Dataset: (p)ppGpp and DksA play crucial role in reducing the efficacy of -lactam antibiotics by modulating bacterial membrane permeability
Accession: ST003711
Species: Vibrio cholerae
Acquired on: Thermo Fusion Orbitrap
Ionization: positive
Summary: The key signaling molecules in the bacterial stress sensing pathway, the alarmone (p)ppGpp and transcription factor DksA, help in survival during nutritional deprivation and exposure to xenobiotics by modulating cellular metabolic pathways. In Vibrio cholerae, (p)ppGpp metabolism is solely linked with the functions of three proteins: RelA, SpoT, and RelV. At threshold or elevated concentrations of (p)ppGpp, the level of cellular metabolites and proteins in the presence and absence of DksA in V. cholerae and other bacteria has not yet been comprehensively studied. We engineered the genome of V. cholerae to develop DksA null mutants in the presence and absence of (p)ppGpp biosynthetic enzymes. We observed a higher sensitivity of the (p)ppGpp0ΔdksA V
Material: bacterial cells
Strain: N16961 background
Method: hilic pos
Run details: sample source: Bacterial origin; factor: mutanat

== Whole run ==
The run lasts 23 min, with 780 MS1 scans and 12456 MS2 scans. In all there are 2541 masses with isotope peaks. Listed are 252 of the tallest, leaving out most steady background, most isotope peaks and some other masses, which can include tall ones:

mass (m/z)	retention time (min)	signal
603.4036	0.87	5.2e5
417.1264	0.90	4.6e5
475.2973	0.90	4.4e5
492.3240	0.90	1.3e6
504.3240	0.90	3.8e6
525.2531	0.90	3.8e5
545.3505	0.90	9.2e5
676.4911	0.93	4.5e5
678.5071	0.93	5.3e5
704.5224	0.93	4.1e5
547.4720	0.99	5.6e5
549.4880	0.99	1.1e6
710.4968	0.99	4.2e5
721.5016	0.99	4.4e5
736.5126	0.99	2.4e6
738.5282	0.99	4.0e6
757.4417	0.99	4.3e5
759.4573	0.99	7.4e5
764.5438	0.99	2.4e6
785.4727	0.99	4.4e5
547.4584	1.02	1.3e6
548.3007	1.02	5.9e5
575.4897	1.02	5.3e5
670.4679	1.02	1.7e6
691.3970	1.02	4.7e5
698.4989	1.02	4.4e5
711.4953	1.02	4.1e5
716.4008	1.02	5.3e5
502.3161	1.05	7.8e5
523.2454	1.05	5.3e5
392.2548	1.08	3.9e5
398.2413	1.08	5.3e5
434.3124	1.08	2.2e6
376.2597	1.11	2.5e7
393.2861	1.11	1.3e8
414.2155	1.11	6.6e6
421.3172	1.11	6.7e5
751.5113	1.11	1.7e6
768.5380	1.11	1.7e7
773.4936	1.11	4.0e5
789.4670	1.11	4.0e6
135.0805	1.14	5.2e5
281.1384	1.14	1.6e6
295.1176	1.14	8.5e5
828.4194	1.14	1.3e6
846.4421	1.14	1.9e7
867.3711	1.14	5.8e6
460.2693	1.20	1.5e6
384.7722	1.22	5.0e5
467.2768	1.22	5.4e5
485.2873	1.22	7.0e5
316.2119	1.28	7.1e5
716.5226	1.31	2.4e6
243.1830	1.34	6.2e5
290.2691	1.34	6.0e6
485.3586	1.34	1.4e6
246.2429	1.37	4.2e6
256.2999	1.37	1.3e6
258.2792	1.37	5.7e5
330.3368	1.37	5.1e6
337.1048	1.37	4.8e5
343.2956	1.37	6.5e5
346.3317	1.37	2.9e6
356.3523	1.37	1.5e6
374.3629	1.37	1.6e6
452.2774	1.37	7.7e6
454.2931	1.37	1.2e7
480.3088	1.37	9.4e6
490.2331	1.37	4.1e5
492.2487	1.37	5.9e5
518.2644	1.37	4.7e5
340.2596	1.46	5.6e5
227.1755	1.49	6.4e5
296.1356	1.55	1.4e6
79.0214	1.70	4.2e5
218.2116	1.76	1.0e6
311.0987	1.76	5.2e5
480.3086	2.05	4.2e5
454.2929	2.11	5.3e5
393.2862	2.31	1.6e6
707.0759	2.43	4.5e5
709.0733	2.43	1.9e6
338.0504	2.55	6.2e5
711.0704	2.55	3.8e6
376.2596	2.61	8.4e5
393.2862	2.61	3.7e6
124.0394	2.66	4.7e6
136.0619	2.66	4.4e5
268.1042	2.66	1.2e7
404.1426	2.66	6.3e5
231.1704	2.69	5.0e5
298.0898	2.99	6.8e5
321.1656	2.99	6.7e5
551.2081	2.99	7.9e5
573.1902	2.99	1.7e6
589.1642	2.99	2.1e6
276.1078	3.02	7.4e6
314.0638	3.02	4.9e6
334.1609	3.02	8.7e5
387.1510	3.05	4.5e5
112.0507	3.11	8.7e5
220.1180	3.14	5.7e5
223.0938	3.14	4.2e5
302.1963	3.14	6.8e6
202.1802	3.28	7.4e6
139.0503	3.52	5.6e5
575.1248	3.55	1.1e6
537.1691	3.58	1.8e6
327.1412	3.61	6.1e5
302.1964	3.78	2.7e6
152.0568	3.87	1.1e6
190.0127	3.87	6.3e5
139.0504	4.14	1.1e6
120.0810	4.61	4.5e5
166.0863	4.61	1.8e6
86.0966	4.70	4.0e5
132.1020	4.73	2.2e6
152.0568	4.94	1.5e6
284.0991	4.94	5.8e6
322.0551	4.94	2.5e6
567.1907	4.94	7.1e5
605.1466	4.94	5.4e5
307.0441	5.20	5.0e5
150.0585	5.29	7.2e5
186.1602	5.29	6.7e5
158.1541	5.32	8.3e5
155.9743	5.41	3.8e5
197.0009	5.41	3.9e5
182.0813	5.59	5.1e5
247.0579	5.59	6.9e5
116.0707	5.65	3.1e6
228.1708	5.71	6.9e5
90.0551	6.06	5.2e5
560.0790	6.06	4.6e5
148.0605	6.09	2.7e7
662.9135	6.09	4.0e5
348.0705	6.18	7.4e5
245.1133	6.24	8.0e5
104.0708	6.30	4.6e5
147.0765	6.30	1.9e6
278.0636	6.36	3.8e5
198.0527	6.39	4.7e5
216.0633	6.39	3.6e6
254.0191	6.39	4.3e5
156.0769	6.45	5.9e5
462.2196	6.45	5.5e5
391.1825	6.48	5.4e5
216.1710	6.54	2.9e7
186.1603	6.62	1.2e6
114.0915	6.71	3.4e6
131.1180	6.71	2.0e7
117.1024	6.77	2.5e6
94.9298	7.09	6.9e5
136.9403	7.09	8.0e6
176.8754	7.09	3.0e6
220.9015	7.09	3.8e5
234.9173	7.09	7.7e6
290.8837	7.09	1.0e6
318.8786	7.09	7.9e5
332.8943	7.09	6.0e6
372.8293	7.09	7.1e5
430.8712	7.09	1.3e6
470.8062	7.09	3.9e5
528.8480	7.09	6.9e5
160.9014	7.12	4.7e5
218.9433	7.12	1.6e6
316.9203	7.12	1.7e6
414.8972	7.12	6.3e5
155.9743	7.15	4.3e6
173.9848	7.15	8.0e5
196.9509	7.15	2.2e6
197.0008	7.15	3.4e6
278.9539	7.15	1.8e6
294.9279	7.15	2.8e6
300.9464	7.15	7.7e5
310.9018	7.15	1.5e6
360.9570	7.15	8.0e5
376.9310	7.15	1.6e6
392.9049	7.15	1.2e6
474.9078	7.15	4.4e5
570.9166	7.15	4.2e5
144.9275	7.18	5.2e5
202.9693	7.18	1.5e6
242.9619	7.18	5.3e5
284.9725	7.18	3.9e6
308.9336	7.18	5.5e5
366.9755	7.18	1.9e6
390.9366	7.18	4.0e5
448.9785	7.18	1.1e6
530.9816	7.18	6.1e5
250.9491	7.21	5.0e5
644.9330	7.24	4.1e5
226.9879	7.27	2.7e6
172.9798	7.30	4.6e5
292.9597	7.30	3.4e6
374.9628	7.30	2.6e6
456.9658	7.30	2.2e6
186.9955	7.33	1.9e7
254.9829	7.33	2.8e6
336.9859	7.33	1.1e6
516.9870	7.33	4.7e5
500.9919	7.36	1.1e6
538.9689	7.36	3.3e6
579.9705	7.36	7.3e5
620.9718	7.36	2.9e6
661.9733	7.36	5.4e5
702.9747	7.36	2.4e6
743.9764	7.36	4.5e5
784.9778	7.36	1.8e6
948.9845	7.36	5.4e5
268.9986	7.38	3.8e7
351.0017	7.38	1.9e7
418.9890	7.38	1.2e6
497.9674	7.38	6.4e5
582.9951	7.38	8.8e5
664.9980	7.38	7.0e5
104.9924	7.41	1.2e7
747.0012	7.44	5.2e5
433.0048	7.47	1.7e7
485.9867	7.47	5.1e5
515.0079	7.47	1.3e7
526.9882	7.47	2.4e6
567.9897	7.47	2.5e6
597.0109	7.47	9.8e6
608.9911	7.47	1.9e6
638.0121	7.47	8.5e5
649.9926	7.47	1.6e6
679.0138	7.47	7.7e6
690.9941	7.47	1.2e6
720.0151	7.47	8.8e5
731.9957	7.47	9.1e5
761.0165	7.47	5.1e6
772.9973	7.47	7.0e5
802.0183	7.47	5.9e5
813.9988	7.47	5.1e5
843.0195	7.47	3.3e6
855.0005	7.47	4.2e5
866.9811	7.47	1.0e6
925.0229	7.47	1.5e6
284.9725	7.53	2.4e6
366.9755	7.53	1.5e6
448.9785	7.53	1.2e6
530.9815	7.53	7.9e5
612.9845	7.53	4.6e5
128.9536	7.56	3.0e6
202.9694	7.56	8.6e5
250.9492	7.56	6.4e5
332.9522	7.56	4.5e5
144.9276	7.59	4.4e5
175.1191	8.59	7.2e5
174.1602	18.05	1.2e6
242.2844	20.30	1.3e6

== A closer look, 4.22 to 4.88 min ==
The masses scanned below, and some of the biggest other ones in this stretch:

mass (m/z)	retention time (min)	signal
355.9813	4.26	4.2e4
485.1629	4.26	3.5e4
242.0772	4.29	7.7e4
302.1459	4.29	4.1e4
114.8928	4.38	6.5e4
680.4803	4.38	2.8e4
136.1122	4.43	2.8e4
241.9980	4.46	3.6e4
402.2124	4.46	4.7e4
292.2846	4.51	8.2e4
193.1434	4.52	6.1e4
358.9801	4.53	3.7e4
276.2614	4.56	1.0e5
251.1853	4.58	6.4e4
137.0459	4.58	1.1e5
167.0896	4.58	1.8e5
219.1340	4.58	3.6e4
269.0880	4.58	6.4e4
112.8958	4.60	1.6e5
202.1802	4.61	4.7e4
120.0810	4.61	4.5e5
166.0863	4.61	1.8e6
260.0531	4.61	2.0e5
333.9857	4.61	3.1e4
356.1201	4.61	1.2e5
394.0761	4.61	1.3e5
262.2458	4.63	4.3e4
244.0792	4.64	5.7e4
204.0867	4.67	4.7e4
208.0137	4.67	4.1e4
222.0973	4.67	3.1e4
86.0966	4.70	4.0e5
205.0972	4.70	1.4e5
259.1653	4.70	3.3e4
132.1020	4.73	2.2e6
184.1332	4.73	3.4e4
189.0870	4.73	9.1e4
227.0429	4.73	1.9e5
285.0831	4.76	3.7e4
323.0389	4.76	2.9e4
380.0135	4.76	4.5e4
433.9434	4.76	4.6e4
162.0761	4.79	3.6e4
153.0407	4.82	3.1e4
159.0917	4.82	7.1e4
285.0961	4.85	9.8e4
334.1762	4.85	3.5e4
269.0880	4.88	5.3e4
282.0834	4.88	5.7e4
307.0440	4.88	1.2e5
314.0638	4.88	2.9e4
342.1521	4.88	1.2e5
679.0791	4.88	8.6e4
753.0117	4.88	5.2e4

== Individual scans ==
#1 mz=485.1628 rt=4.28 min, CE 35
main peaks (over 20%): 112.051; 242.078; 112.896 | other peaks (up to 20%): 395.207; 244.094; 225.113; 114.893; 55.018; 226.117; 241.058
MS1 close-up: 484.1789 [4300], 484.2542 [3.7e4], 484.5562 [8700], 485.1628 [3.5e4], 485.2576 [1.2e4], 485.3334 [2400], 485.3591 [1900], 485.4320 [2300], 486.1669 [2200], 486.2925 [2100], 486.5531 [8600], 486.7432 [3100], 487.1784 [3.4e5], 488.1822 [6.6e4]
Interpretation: No confident match or formula.

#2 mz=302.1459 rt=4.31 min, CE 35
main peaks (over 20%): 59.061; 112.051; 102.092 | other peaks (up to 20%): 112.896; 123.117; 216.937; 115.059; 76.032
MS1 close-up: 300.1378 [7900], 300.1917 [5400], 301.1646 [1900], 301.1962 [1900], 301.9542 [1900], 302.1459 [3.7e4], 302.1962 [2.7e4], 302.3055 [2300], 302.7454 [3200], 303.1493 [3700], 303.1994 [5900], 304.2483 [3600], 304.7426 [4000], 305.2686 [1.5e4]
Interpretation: Not annotated.

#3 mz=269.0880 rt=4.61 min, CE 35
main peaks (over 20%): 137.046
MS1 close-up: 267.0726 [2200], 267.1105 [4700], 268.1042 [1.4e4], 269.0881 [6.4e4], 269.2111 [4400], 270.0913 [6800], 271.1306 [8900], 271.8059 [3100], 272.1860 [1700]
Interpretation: The ion is C10H13N4O5+. A better scan would help confirm this. Estimated probability 0.98.
Chance of each structure for C10H12N4O5 [M+H]+: Inosine, O=c1nc[nH]c2c1ncn2C1OC(CO)C(O)C1O 0.14; Allopurinol riboside, OCC1OC(n2ncc3c(O)ncnc32)C(O)C1O 0.07; none of these 0.79
Peaks: 137.046 = C5H5N4O+

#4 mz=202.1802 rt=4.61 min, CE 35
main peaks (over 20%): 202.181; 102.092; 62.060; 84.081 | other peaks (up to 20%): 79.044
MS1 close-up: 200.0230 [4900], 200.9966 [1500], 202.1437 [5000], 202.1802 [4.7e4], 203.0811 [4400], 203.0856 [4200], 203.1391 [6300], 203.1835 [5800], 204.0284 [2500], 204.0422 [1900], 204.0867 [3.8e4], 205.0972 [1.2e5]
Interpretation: Tentatively 4-Hydroxy-1-(2-hydroxyethyl)-2,2,6,6-tetramethylpiperidine, CC1(C)CC(O)CC(C)(C)N1CCO (C11H23NO2, [M+H]+). Estimated probability 0.68.
Chance of each structure for C11H23NO2 [M+H]+: 4-Hydroxy-1-(2-hydroxyethyl)-2,2,6,6-tetramethylpiperidine, CC1(C)CC(O)CC(C)(C)N1CCO 0.68; none of these 0.32
Peaks: 62.060 = C2H8NO+; 84.081 = C5H10N+; 102.092 = C5H12NO+; 202.181 = C11H24NO2+ (precursor)

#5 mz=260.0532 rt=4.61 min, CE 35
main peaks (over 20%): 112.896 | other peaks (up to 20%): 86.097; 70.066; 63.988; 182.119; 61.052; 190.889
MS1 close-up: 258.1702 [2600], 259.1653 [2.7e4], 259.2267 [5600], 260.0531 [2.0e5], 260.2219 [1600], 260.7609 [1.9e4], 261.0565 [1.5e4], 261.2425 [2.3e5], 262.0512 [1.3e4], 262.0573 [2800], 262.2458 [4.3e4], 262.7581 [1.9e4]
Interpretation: Ion formula probably C6H15NO8P+. A better scan would help confirm this. Much of the strong signal is not assigned to this ion.

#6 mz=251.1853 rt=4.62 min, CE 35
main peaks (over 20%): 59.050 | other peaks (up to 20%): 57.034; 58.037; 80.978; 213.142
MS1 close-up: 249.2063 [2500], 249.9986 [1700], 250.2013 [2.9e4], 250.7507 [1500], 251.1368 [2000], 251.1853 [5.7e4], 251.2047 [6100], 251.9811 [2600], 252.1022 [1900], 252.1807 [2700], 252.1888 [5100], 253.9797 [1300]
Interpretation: Tentatively Tetrapropylene glycol, CC(O)COC(C)COC(C)COC(C)CO (C12H26O5, [M+H]+). Estimated probability 0.56. Class: Organooxygen compounds.
Chance of each structure for C12H26O5 [M+H]+: Tetrapropylene glycol, CC(O)COC(C)COC(C)COC(C)CO 0.56; CC(O)COC(C)COCC(C)OCC(C)O 0.10; CCC(O)OC(C)COCC(C)OC(O)CC 0.07; none of these 0.27
Peaks: 57.034 = C3H5O+; 59.050 = C3H7O+

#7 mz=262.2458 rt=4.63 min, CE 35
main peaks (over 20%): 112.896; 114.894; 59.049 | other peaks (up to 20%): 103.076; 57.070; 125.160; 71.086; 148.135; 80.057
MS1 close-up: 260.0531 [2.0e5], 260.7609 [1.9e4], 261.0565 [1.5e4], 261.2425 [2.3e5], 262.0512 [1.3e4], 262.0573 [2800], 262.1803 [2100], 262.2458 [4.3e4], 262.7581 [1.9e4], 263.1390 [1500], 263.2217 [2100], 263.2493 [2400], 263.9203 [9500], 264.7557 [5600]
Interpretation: The ion is C15H33O3+. What was isolated is the M+1 isotope of that ion.

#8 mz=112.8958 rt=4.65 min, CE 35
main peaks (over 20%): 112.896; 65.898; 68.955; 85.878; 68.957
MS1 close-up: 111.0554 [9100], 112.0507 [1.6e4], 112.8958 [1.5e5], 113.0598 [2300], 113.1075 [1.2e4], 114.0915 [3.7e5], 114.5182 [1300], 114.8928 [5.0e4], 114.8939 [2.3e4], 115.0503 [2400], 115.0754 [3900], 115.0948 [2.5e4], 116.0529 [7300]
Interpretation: Likely inorganic or metal-containing ion. Estimated probability 0.65.

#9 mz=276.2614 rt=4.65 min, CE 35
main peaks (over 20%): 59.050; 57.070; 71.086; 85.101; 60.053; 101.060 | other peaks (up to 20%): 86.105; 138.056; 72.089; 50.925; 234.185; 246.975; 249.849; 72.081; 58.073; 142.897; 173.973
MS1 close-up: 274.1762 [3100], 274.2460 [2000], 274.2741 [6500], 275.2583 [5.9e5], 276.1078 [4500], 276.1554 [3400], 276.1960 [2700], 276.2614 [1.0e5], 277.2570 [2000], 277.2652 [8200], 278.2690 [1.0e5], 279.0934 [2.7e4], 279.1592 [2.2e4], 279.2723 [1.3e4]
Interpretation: Ion C16H35O3+, likely [M+H]+ of C16H34O3; structure open. What was isolated is the M+1 isotope of that ion. Estimated probability 0.91.

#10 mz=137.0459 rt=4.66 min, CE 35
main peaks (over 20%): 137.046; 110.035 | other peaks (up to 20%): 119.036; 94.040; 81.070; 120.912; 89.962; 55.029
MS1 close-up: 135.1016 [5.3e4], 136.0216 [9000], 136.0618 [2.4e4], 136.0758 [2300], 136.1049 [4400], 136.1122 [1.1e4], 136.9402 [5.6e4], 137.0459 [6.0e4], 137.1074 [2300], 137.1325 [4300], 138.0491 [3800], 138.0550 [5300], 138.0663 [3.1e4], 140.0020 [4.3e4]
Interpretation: Tentatively Hypoxanthine, Oc1ncnc2nc[nH]c12 (C5H4N4O, [M+H]+). Estimated probability 0.65. Class: Imidazopyrimidines. The spectrum may be mixed.
Chance of each structure for C5H4N4O [M+H]+: Hypoxanthine, Oc1ncnc2nc[nH]c12 0.65; Allopurinol, Oc1ncnc2n[nH]cc12 0.07; none of these 0.28
Peaks: 55.029 = C2H3N2+ (loss of C3H2N2O); 94.040 = C4H4N3+ (loss of HNCO); 110.035 = C4H4N3O+ (loss of HCN); 119.036 = C5H3N4+ (loss of H2O); 137.046 = C5H5N4O+ (precursor)

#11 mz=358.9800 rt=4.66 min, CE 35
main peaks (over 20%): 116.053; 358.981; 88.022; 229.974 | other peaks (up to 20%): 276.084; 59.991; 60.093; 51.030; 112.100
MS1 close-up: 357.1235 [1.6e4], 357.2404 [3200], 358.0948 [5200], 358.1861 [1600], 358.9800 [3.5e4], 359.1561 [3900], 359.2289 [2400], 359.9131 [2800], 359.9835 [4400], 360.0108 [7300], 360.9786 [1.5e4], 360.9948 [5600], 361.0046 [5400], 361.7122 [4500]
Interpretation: Probably not a sample metabolite as such: aluminium adduct ion, AlC15H8O7S+. Estimated probability 0.62.

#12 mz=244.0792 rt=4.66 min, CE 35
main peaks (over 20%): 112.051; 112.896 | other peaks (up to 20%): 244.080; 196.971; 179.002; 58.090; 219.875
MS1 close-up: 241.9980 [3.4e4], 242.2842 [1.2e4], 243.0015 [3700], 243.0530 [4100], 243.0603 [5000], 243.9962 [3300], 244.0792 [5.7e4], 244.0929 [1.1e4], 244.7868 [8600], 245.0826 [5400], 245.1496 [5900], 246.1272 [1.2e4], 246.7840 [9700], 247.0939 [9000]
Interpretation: The ion is C8H15NNaO6+. This ion alone may not settle the call.

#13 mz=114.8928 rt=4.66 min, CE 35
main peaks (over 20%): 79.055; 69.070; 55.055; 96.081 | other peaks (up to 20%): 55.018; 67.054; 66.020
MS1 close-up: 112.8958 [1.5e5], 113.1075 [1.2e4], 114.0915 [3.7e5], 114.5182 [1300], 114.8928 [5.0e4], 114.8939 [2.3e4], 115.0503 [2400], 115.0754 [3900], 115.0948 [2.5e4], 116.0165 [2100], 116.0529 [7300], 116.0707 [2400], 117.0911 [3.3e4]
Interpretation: No annotation. The spectrum may be mixed.

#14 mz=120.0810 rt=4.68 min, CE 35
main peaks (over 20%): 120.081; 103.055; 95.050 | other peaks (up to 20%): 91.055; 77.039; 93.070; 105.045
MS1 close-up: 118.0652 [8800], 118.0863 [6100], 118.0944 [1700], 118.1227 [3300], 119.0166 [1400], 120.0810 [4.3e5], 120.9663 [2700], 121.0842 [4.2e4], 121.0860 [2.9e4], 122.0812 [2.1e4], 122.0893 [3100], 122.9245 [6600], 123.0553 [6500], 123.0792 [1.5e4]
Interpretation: The ion is C8H10N+. May be an in-source fragment. Estimated probability 1.00.
Peaks: 77.039 = C6H5+ (loss of C2H5N); 91.055 = C7H7+ (loss of CH3N); 93.070 = C7H9+ (loss of HCN); 103.055 = C8H7+ (loss of NH3); 120.081 = C8H10N+ (precursor)

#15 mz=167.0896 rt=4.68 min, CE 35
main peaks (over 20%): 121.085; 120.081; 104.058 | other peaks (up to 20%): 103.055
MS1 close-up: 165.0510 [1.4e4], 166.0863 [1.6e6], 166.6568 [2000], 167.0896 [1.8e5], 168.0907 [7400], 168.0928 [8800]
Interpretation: The ion is C9H12NO2+. What was isolated is the M+1 isotope of that ion.

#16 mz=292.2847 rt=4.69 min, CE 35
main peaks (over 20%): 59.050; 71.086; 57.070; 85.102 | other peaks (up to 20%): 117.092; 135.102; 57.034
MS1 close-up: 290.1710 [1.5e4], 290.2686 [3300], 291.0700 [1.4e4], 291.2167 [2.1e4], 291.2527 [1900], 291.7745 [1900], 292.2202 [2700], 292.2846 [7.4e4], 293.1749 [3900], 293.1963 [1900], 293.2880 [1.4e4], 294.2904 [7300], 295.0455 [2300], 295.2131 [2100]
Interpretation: Ion C16H38NO3+, likely [M+NH4]+ of C16H34O3; structure open. Estimated probability 0.95.
Peaks: 57.034 = C3H5O+; 57.070 = C4H9+; 59.050 = C3H7O+; 71.086 = C5H11+; 85.102 = C6H13+; 117.092 = C6H13O2+; 135.102 = C6H15O3+

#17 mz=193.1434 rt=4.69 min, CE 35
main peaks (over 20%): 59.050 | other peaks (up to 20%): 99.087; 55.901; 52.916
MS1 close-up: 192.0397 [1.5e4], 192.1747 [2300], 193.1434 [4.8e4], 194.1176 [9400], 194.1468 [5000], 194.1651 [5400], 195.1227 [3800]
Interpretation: The ion is C9H21O4+. Estimated probability 0.96.
Peaks: 59.050 = C3H7O+

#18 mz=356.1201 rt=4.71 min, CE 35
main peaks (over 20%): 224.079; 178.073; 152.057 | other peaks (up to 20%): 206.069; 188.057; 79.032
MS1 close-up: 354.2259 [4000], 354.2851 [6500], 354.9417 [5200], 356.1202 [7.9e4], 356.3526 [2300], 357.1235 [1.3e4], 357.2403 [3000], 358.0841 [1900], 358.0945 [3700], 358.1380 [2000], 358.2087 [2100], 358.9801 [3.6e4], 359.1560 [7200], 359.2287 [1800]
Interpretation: Ion C13H18N5O7+, likely [M+H]+ of C13H17N5O7; structure open. Estimated probability 0.99. Class: Purine nucleosides.
Chance of each structure for C13H17N5O7 [M+H]+: CC(Nc1nc(O)c2ncn(C3OC(CO)C(O)C3O)c2n1)C(=O)O 0.24; O=C(O)CCNc1nc2c(ncn2C2OC(CO)C(O)C2O)c(=O)[nH]1 0.04; CC(=O)C(O)Nc1nc2c(ncn2C2OC(CO)C(O)C2O)c(=O)[nH]1 (in silico) 0.04; none of these 0.68
Peaks: 152.057 = C5H6N5O+; 178.073 = C7H8N5O+; 188.057 = C8H6N5O+; 206.069 = C8H8N5O2+; 224.079 = C8H10N5O3+

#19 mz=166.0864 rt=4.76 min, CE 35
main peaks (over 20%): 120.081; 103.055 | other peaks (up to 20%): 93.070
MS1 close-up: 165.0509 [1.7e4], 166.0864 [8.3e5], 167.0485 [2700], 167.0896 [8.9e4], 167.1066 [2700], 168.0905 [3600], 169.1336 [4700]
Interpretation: [M+H]+, C9H11NO2, NC(Cc1ccccc1)C(=O)O, Phenylalanine [level 2] Stereochemistry is not determined. Class: Organic acids and derivatives > Carboxylic acids and derivatives.
Peaks: 93.070 = C7H9+ (loss of C2H3NO2); 103.055 = C8H7+ (loss of CH5NO2); 120.081 = C8H10N+ (loss of CH2O2)

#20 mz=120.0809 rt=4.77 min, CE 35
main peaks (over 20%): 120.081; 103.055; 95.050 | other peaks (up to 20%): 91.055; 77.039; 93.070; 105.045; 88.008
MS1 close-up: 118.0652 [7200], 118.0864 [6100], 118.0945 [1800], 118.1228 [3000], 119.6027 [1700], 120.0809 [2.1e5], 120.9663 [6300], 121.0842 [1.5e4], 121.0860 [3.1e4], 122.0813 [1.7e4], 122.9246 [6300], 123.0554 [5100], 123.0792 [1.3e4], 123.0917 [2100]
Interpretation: Appears at about the same time as scan 19, whose fragments include this mass, so it may be a piece formed before the scan. Without that clue: The ion is C8H10N+. May be an in-source fragment. Estimated probability 1.00.
Peaks: 77.039 = C6H5+ (loss of C2H5N); 91.055 = C7H7+ (loss of CH3N); 93.070 = C7H9+ (loss of HCN); 103.055 = C8H7+ (loss of NH3); 120.081 = C8H10N+ (precursor)

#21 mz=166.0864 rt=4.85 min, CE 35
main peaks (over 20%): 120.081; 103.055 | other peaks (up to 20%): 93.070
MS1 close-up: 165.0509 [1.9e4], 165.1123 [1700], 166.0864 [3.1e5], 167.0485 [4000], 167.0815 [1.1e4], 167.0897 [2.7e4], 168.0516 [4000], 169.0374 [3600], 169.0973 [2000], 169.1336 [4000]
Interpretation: [M+H]+, C9H11NO2, NC(Cc1ccccc1)C(=O)O, Phenylalanine [level 2]. Compound class: Carboxylic acids and derivatives.
Peaks: 93.070 = C7H9+ (loss of C2H3NO2); 103.055 = C8H7+ (loss of CH5NO2); 120.081 = C8H10N+ (loss of CH2O2)

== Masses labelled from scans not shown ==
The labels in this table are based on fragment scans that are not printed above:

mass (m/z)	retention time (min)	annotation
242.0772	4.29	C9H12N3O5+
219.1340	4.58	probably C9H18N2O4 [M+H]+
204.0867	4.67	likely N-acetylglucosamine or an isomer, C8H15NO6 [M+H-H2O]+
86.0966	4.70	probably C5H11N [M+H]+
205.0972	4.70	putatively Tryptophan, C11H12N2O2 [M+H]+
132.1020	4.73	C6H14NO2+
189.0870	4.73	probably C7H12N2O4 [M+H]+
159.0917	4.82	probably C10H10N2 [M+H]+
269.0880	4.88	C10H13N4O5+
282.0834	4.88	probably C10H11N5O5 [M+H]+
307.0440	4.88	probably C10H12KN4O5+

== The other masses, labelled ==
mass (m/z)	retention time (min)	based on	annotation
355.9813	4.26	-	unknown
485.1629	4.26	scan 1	unknown
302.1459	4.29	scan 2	unknown
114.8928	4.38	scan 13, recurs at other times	unknown (perhaps background, or a peak's tail)
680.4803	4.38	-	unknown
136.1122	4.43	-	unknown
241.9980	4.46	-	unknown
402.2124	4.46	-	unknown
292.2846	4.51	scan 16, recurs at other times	probably C16H34O3 [M+NH4]+ (perhaps background, or a peak's tail)
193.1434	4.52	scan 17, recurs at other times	C9H21O4+ (perhaps background, or a peak's tail)
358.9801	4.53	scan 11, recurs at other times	probably an aluminium adduct ion (perhaps background, or a peak's tail)
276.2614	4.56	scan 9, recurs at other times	perhaps an isotope peak of C16H35O3+ (perhaps background, or a peak's tail)
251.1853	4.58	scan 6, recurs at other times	tentatively Tetrapropylene glycol, C12H26O5 [M+H]+, usually a lab contaminant (perhaps background, or a peak's tail)
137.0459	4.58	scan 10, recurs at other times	tentatively Hypoxanthine, C5H4N4O [M+H]+ (the spectrum may be mixed) (perhaps background, or a peak's tail)
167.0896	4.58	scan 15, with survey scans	probably an isotope peak of 166.0863
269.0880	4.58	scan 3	probably C10H13N4O5+
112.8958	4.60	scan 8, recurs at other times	probably an inorganic or metal-containing ion (perhaps background, or a peak's tail)
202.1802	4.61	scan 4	tentatively 4-Hydroxy-1-(2-hydroxyethyl)-2,2,6,6-tetramethylpiperidine, C11H23NO2 [M+H]+, usually a lab contaminant
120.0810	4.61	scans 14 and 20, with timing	C8H10N+, probably an in-source fragment of the molecule that gives 166.0863 (putatively Phenylalanine)
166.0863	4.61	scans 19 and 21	putatively Phenylalanine, C9H11NO2 [M+H]+
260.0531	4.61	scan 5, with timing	tentatively C6H15NO8P+ (the spectrum may be mixed), though it may just be [M+K]+ of the molecule that gives 244.0792 (C8H15NO6)
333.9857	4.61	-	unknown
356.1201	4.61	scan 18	probably C13H17N5O7 [M+H]+
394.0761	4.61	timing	probably [M+K]+ of the molecule that gives 356.1201 (C13H17N5O7)
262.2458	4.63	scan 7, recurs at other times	perhaps an isotope peak of C15H33O3+ (perhaps background, or a peak's tail)
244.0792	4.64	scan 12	probably C8H15NNaO6+
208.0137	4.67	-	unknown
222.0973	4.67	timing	probably [M+H]+ of the molecule that gives 204.0867 (likely N-acetylglucosamine or an isomer)
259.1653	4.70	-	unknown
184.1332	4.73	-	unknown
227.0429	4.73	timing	probably [M+K]+ of the molecule that gives 189.0870 (C7H12N2O4)
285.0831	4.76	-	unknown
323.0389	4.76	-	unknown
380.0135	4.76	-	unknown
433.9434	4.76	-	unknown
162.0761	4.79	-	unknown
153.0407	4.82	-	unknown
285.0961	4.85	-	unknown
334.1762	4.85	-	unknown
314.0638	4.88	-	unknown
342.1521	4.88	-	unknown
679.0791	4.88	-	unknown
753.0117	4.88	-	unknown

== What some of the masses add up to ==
- At 4.61 min, 2 masses probably come from one molecule, putatively Phenylalanine (C9H11NO2): 166.0863 [M+H]+ and 120.0810 fragment.
- At 4.61 min, 2 masses probably come from one molecule, C13H17N5O7: 356.1201 [M+H]+ and 394.0761 [M+K]+.
- At 4.67 min, 2 masses probably come from one molecule, likely N-acetylglucosamine or an isomer (C8H15NO6): 204.0867 [M+H-H2O]+ and 222.0973 [M+H]+.
- At 4.73 min, 2 masses probably come from one molecule, C7H12N2O4: 189.0870 [M+H]+ and 227.0429 [M+K]+.